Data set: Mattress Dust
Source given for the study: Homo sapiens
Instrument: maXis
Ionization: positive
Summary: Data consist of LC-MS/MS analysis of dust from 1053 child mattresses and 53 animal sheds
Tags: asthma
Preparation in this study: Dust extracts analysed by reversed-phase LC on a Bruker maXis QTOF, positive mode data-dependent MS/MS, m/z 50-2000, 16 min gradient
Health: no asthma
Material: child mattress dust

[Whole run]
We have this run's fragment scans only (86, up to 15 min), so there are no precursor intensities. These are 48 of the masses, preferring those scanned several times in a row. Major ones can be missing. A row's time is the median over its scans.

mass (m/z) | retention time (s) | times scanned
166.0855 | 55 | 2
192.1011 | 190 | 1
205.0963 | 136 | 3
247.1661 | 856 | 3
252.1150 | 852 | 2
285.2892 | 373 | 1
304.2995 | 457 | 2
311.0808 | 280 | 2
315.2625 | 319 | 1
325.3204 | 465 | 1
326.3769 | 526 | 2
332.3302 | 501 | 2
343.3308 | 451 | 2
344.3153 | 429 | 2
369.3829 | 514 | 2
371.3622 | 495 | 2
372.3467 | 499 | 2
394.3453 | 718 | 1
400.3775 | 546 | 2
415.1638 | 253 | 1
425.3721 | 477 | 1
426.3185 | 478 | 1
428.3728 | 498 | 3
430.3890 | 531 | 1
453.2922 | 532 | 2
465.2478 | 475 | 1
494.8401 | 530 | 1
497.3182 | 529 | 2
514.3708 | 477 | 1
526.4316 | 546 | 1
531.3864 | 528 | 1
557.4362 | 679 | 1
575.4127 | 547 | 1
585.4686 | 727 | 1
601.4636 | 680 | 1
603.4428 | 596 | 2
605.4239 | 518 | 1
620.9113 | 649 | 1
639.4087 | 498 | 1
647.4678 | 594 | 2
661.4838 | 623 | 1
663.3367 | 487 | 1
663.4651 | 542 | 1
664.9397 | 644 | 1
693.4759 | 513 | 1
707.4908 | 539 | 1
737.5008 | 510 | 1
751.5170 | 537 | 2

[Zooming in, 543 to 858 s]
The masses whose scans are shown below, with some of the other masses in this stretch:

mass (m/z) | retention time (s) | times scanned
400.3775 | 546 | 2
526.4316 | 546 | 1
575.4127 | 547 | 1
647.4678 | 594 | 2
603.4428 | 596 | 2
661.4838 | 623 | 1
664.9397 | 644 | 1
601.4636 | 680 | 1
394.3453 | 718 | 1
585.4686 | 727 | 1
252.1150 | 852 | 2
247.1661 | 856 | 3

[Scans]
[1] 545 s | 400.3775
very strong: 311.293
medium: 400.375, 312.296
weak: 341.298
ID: Tentatively 2-hydroxyethyl-dimethyl-(2-octadecanoyloxyethyl)azanium, CCCCCCCCCCCCCCCCCC(=O)OCC[N+](C)(C)CCO or a related isomer (C24H50NO3, [M]+). (p = 0.59).
Peaks: 400.375: C24H50NO3+ precursor; 311.293: C20H39O2+ loss of C4H11NO

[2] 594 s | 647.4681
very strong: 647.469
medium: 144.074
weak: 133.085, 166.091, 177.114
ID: Tentative composition C33H68NaO10+. A better scan would help confirm this.

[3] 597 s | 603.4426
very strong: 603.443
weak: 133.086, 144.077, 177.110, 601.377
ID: Likely formula C31H64O9 ([M+Na]+, ion C31H64NaO9+). A better scan would help confirm this. (p = 0.77).
Chance of each structure for C31H64O9 [M+Na]+: CCCCCCCCCCCCCOCCOCCOCCOCCOCCOCCOCCOCCOCC 0.12; CCCCCCCCCCCCCCCOCCOCCOCCOCCOCCOCCOCCOCCO 0.04; CCCCCCCCCCCCOCC(C)OCC(C)OCC(C)OCCOCCOCCOCCOCCO 0.03; something else 0.81

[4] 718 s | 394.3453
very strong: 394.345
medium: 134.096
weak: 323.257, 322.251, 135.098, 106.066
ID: Likely DODPA, CC(C)(C)CC(C)(C)c1ccc(Nc2ccc(C(C)(C)CC(C)(C)C)cc2)cc1 (C28H43N, [M+H]+). (p = 0.70). Class: Benzene and substituted derivatives.
Peaks: 394.345: C28H44N+ precursor; 322.251: C23H32N+ (*C(C)(C)c1ccc(Nc2ccc(C(C)(C)CC(C)(C)C)cc2)cc1); 134.096: C9H12N+; 106.066: C7H8N+
Chance of each structure for C28H43N [M+H]+: DODPA, CC(C)(C)CC(C)(C)c1ccc(Nc2ccc(C(C)(C)CC(C)(C)C)cc2)cc1 0.70; CCCCCC(C)(C)c1ccc(Nc2ccc(C(C)(C)CCCCC)cc2)cc1 0.12; CCC(C)(C)C(C)(C)c1ccc(Nc2ccc(C(C)(C)C(C)(C)CC)cc2)cc1 0.04; something else 0.14

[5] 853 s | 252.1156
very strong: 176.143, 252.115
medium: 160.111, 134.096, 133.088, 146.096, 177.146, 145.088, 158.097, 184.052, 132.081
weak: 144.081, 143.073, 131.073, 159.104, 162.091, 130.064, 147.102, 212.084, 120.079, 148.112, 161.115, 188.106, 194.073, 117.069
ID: Formula candidates: C12H18N3OS+ 0.26. Precursor loses C5H8 to 184.052.

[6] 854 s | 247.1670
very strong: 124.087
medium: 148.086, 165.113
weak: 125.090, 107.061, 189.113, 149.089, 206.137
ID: Tentative composition C12H19N6+. (p = 0.74).
Peaks: 189.113: C10H13N4+ loss of C2H6N2; 165.113: C8H13N4+ loss of C4H6N2; 148.086: C8H10N3+ loss of C4H9N3; 124.087: C6H10N3+; 107.061: C6H7N2+

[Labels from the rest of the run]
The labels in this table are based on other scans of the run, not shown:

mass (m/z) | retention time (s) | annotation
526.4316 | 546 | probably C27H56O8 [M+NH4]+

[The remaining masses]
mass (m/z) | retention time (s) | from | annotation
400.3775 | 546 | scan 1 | tentatively 2-hydroxyethyl-dimethyl-(2-octadecanoyloxyethyl)azanium or an isomer, C24H50NO3 [M]+, usually a lab contaminant
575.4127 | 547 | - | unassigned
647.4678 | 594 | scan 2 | tentatively C33H68NaO10+
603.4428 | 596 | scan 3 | probably C31H64O9 [M+Na]+
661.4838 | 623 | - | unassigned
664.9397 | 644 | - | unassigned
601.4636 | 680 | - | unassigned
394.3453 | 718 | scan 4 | likely DODPA, C28H43N [M+H]+, usually a lab contaminant
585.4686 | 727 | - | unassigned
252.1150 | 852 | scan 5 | unassigned
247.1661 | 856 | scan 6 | tentatively C12H19N6+